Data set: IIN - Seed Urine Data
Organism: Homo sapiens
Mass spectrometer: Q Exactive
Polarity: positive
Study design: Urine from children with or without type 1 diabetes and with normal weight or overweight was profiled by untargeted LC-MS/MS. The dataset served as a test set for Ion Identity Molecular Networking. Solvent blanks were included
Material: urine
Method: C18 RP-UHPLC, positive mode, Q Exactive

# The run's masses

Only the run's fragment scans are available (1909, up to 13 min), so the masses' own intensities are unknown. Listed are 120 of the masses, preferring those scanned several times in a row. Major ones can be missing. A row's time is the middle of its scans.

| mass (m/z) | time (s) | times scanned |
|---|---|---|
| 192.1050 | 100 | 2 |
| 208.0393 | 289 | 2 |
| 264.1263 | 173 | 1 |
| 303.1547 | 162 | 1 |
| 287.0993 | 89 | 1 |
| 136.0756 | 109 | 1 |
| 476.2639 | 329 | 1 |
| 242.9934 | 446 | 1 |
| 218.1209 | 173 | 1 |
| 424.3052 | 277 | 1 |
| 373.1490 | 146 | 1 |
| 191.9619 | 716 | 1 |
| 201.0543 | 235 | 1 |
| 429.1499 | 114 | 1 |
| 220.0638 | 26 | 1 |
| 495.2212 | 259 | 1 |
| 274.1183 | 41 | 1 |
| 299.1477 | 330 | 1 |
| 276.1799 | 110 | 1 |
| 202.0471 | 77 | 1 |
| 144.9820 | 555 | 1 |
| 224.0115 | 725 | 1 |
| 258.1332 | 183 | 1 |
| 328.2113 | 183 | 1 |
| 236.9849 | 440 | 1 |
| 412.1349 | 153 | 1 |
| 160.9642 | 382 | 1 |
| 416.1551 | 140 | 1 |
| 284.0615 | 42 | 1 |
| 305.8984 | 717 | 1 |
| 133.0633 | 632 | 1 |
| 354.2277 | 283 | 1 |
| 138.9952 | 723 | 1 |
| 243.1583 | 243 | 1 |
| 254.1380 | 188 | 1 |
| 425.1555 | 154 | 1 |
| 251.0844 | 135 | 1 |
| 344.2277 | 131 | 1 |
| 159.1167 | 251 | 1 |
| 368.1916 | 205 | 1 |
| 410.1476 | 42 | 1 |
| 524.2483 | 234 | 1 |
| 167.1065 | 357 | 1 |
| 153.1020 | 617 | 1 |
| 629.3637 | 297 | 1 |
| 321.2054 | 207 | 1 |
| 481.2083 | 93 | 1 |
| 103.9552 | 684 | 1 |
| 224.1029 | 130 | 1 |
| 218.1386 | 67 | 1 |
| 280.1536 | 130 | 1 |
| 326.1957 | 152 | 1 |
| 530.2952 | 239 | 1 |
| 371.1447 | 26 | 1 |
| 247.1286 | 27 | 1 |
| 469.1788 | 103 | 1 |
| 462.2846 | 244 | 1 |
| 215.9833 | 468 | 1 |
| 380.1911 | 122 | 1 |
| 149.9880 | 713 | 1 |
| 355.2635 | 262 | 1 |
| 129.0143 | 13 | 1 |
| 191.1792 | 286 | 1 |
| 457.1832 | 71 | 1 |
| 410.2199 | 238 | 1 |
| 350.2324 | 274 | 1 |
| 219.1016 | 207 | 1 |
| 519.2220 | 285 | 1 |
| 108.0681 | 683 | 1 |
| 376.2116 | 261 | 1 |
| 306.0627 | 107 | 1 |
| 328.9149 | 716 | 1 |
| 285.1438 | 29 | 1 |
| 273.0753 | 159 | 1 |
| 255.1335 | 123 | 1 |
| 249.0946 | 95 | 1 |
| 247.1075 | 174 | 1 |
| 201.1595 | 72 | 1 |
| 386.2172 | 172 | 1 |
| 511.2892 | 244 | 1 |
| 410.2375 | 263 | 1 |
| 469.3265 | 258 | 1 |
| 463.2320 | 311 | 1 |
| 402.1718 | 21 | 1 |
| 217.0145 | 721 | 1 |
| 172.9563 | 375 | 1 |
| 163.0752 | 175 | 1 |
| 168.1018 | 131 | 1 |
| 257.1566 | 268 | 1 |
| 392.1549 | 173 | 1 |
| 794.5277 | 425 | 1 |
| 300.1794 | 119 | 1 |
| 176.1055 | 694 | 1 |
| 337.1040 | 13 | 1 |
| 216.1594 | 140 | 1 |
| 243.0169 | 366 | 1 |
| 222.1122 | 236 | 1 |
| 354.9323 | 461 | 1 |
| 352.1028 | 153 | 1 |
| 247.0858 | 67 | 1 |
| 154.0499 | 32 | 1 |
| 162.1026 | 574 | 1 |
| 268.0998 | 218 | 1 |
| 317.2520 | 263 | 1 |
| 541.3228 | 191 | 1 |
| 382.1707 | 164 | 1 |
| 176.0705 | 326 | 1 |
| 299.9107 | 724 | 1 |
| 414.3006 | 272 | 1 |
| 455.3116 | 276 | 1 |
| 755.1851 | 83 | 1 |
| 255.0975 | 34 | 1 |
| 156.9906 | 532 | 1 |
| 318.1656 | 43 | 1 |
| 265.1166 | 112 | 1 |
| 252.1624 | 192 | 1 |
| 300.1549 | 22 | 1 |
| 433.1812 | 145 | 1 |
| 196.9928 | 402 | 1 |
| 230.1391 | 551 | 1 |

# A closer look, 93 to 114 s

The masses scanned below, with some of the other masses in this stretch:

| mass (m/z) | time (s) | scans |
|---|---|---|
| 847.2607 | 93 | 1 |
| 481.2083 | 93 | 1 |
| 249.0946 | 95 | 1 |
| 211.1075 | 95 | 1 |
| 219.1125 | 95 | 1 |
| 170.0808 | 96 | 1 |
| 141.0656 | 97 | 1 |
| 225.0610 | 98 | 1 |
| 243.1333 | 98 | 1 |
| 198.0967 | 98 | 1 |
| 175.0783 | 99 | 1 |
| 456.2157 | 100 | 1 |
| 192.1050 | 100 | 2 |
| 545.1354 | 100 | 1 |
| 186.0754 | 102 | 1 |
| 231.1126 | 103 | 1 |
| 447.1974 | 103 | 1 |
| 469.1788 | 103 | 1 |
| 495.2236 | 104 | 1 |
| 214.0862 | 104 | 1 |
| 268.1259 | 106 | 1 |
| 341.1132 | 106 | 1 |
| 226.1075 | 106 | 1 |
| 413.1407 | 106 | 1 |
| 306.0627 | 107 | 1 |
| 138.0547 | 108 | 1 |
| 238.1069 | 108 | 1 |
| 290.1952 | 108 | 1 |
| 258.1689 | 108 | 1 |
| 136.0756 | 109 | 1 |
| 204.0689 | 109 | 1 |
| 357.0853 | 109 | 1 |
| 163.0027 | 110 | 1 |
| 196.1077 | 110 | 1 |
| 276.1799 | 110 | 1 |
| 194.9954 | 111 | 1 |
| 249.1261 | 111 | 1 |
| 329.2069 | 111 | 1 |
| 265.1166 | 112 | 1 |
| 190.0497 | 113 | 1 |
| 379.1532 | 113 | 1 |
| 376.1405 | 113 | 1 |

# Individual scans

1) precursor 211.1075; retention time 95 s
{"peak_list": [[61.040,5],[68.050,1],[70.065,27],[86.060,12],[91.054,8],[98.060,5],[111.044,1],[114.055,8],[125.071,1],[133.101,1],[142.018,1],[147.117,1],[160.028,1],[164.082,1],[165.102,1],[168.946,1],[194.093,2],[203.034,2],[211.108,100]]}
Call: Fragments: 114.055 C5H8NO2+, 111.044 C6H7O2+, 98.060 C5H8NO+, 91.054 C7H7+, 86.060 C4H8NO+, 70.065 C4H8N+. Ion formula C10H15N2O3+; adduct and structure open. Likely class: Carboxylic acids and derivatives.
Possible structures for C10H14N2O3 [M+H]+ (probability): 0.28 Cyclic-Pro-hyp, O=C1C2CC(O)CN2C(=O)C2CCCN12; 0.04 Pelopurin A, O=C1C2CCCN2C(=O)C2(O)CCCN12; 0.04 O=C1C2C(O)CCN2C(=O)C2CCCN12 (in silico); 0.64 not listed

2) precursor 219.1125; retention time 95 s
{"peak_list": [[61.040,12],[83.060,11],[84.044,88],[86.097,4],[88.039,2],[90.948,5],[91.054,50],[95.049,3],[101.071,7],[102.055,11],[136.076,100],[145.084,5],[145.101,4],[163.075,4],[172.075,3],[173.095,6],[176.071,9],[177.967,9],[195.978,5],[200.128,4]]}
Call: Assigned ions: 136.076 C8H10NO+, 91.054 C7H7+, 84.044 C4H6NO+. Ion C12H15N2O2+, likely [M+H]+ of C12H14N2O2; structure open.

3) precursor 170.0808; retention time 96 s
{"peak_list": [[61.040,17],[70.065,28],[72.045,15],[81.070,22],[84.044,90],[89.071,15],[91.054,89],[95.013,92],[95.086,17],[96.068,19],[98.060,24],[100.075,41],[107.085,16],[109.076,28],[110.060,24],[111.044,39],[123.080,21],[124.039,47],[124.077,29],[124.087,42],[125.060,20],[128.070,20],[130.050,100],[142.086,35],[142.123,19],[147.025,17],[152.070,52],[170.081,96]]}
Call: Ion formula C8H12NO3+; adduct and structure open.

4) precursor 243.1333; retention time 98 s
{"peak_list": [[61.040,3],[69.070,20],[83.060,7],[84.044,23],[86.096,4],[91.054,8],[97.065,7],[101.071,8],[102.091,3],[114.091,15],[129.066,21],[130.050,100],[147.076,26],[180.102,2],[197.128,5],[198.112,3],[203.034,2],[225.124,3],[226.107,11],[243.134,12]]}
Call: Ion C11H19N2O4+, likely [M+H]+ of C11H18N2O4; structure open. Likely class: Carboxylic acids and derivatives.

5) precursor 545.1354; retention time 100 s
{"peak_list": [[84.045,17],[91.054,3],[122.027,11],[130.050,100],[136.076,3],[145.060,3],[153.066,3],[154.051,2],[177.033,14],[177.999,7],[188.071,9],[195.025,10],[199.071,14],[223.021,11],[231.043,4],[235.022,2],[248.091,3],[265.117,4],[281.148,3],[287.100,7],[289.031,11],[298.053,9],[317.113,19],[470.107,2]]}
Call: Fragment formulas: 199.071 C8H11N2O4+, 130.050 C5H8NO3+, 122.027 C3H8NO2S+, 84.045 C4H6NO+. Ion C21H29N4O9S2+, likely [M+H]+ of C21H28N4O9S2; structure open. Likely class: Carboxylic acids and derivatives.
Possible structures for C21H28N4O9S2 [M+H]+ (probability): 0.20 NC(CSSCC(NC(=O)CCC(NC(=O)Cc1ccccc1)C(=O)O)C(=O)NCC(=O)O)C(=O)O (in silico); 0.80 not listed

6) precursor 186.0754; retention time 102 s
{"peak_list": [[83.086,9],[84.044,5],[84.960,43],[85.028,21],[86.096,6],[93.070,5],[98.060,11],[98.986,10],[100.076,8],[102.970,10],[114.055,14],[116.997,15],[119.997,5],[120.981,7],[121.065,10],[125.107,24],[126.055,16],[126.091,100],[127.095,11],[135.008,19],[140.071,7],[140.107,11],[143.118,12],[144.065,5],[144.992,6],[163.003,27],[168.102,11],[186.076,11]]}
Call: Neutral losses: C2H4O2 to 126.055. Best ion formula, uncertain: C8H12NO4+. This ion alone may not settle the call.

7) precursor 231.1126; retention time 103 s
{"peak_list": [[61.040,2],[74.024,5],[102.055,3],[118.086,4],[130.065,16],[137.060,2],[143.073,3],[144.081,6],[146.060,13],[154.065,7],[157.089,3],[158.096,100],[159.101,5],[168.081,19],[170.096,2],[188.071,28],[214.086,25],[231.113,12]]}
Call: Neutral formula C13H14N2O2 ([M+H]+); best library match Tetrahydroharman-3-carboxylic acid, SMILES [nH]1c2c(c3ccccc13)CC(C(=O)O)NC2C. Belongs to Alkaloids and derivatives > Harmala alkaloids.

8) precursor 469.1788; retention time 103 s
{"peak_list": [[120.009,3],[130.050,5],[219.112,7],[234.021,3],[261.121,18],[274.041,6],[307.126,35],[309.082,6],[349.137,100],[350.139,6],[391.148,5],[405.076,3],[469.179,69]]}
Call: Neutral losses: C6H10O5 to 307.126. Best ion formula, uncertain: C19H30N2NaO10+.
Possible structures for C19H30N2O10 [M+Na]+ (probability): 0.12 Cc1ccc(NC2OC(CO)C(O)C(O)C2O)cc1NC1OC(CO)C(O)C(O)C1O; 0.88 not listed

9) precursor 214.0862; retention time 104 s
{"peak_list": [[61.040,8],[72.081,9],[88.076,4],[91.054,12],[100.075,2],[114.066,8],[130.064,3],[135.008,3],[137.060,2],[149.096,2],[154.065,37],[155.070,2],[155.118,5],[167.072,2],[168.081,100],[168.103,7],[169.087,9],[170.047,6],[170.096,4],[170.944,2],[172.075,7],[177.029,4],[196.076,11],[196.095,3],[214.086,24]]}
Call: Comes out with scan 7, and together they fit one molecule, C13H14N2O2, as [M+H]+ there and [M+H-NH3]+ here. The ion is then C13H12NO2+.

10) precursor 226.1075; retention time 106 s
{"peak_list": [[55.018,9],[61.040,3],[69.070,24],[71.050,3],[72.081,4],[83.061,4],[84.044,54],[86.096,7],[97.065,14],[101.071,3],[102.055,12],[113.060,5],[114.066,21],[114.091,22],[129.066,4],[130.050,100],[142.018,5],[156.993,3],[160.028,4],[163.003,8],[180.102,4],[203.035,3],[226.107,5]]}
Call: Peaks explained: 130.050 C5H8NO3+, 114.091 C6H12NO+, 84.044 C4H6NO+, 69.070 C5H9+. Ion formula C11H16NO4+; adduct and structure open. Likely class: Carboxylic acids and derivatives.

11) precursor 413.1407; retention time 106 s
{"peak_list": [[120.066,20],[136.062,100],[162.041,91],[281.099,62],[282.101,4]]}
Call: Putatively N6-Threonylcarbamoyladenosine (C15H20N6O8, [M+H]+): CC(O)C(NC(=O)Nc1ncnc2c1ncn2C1OC(CO)C(O)C1O)C(=O)O A positional isomer or stereoisomer could give the same spectrum. (Nucleosides, nucleotides, and analogues / Purine nucleosides)

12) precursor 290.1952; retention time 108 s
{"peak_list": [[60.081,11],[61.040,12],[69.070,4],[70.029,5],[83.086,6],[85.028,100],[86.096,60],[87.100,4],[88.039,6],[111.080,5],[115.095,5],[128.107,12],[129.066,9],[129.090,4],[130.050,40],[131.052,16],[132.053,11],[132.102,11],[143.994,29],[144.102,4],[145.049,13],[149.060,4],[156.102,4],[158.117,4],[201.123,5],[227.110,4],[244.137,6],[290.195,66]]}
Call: Level 3: CAR 7:0;O | C14H27NO5 | [M+H]+.

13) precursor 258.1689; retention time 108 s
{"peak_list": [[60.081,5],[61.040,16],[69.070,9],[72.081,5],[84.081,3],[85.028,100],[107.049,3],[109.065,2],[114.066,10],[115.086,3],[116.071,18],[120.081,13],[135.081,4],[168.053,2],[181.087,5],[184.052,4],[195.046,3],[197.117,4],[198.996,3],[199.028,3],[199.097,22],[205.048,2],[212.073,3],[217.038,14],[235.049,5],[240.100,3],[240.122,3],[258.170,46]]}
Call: CAR 6:1, C13H23NO4, [M+H]+; acylcarnitine by its class-specific fragments. The chain is known only by its carbons and double bonds.

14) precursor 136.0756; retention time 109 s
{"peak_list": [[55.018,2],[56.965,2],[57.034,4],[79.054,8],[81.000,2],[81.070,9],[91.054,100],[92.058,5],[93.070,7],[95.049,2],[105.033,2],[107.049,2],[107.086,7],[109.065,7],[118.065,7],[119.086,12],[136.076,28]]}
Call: Assigned ions: 118.065 C8H8N+, 109.065 C7H9O+, 93.070 C7H9+, 91.054 C7H7+, 81.070 C6H9+, 79.054 C6H7+. Ion formula C8H10NO+; adduct and structure open.

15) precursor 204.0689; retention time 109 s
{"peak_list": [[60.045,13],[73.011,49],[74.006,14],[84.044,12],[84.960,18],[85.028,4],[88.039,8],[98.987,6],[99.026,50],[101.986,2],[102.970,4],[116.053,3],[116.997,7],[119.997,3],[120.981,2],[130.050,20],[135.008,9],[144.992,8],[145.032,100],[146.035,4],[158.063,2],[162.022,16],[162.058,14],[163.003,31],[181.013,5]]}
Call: Ion formula C8H14NO3S+; adduct and structure open. Likely class: Carboxylic acids and derivatives.

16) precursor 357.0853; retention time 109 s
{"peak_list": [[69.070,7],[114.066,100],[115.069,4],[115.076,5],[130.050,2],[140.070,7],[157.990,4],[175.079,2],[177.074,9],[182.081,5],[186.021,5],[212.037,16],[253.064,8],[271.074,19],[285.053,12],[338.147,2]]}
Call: By mass alone: 140.070 C7H10NO2+, 114.066 C4H8N3O+, 69.070 C5H9+. Candidate ion formulas, none certain: C13H17N4O6S+ 0.12. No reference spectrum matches.

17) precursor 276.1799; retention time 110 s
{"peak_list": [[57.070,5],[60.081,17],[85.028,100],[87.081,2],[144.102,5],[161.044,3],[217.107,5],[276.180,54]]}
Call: CAR 6:0;O, C13H25NO5, [M+H]+; acylcarnitine by its class-specific fragments.

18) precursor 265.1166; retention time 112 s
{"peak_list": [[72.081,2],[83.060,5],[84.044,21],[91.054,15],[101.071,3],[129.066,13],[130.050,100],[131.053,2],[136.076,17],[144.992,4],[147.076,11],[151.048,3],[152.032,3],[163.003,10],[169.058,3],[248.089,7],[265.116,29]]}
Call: Fragments: 130.050 C5H8NO3+, 84.044 C4H6NO+. [M+H]+ of Phenylacetylglutamine (C13H16N2O4); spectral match. NC(=O)CCC(NC(=O)Cc1ccccc1)C(=O)O. Compound class: Carboxylic acids and derivatives.

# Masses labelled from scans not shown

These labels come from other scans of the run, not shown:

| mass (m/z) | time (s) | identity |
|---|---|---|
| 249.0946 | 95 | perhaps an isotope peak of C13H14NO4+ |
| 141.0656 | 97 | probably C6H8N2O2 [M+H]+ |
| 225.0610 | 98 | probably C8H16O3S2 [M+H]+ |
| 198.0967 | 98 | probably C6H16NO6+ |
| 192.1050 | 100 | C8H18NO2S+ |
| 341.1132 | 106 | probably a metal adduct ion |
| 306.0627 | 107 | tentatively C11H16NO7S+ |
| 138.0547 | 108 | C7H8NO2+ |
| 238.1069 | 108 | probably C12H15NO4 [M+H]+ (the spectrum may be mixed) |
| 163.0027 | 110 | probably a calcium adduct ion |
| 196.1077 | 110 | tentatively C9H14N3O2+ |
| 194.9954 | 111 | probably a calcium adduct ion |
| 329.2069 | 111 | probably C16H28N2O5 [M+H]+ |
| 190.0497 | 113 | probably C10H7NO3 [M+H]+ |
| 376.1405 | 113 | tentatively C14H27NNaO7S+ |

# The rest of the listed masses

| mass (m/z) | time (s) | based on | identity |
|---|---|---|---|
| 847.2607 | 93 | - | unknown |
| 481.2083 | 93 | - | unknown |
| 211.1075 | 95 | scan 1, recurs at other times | C10H15N2O3+ (perhaps background, or a peak's tail) |
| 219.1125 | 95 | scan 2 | probably C12H14N2O2 [M+H]+ |
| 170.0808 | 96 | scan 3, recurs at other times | C8H12NO3+ (perhaps background, or a peak's tail) |
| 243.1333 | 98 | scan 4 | probably C11H18N2O4 [M+H]+ |
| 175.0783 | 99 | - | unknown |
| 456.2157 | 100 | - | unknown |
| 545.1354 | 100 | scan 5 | probably C21H28N4O9S2 [M+H]+ |
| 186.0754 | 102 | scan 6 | tentatively C8H12NO4+ |
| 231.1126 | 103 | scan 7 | putatively Tetrahydroharman-3-carboxylic acid, C13H14N2O2 [M+H]+ |
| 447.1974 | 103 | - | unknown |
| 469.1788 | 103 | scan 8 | tentatively C19H30N2NaO10+ |
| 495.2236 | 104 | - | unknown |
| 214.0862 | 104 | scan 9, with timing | probably [M+H-NH3]+ of the molecule that gives 231.1126 (putatively Tetrahydroharman-3-carboxylic acid) |
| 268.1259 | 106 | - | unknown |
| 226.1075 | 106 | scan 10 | C11H16NO4+ |
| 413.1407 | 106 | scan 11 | putatively N6-Threonylcarbamoyladenosine, C15H20N6O8 [M+H]+ |
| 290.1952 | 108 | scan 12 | CAR 7:0;O, C14H27NO5 [M+H]+ |
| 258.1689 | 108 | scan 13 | CAR 6:1, C13H23NO4 [M+H]+ |
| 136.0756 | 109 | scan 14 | C8H10NO+ |
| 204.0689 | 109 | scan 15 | C8H14NO3S+ |
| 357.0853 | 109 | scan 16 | unknown |
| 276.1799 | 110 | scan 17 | CAR 6:0;O, C13H25NO5 [M+H]+ |
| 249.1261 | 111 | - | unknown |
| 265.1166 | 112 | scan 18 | putatively Phenylacetylglutamine, C13H16N2O4 [M+H]+ |
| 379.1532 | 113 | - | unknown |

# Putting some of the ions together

- At 103 s, 2 masses probably come from one molecule, putatively Tetrahydroharman-3-carboxylic acid (C13H14N2O2): 231.1126 [M+H]+ and 214.0862 [M+H-NH3]+.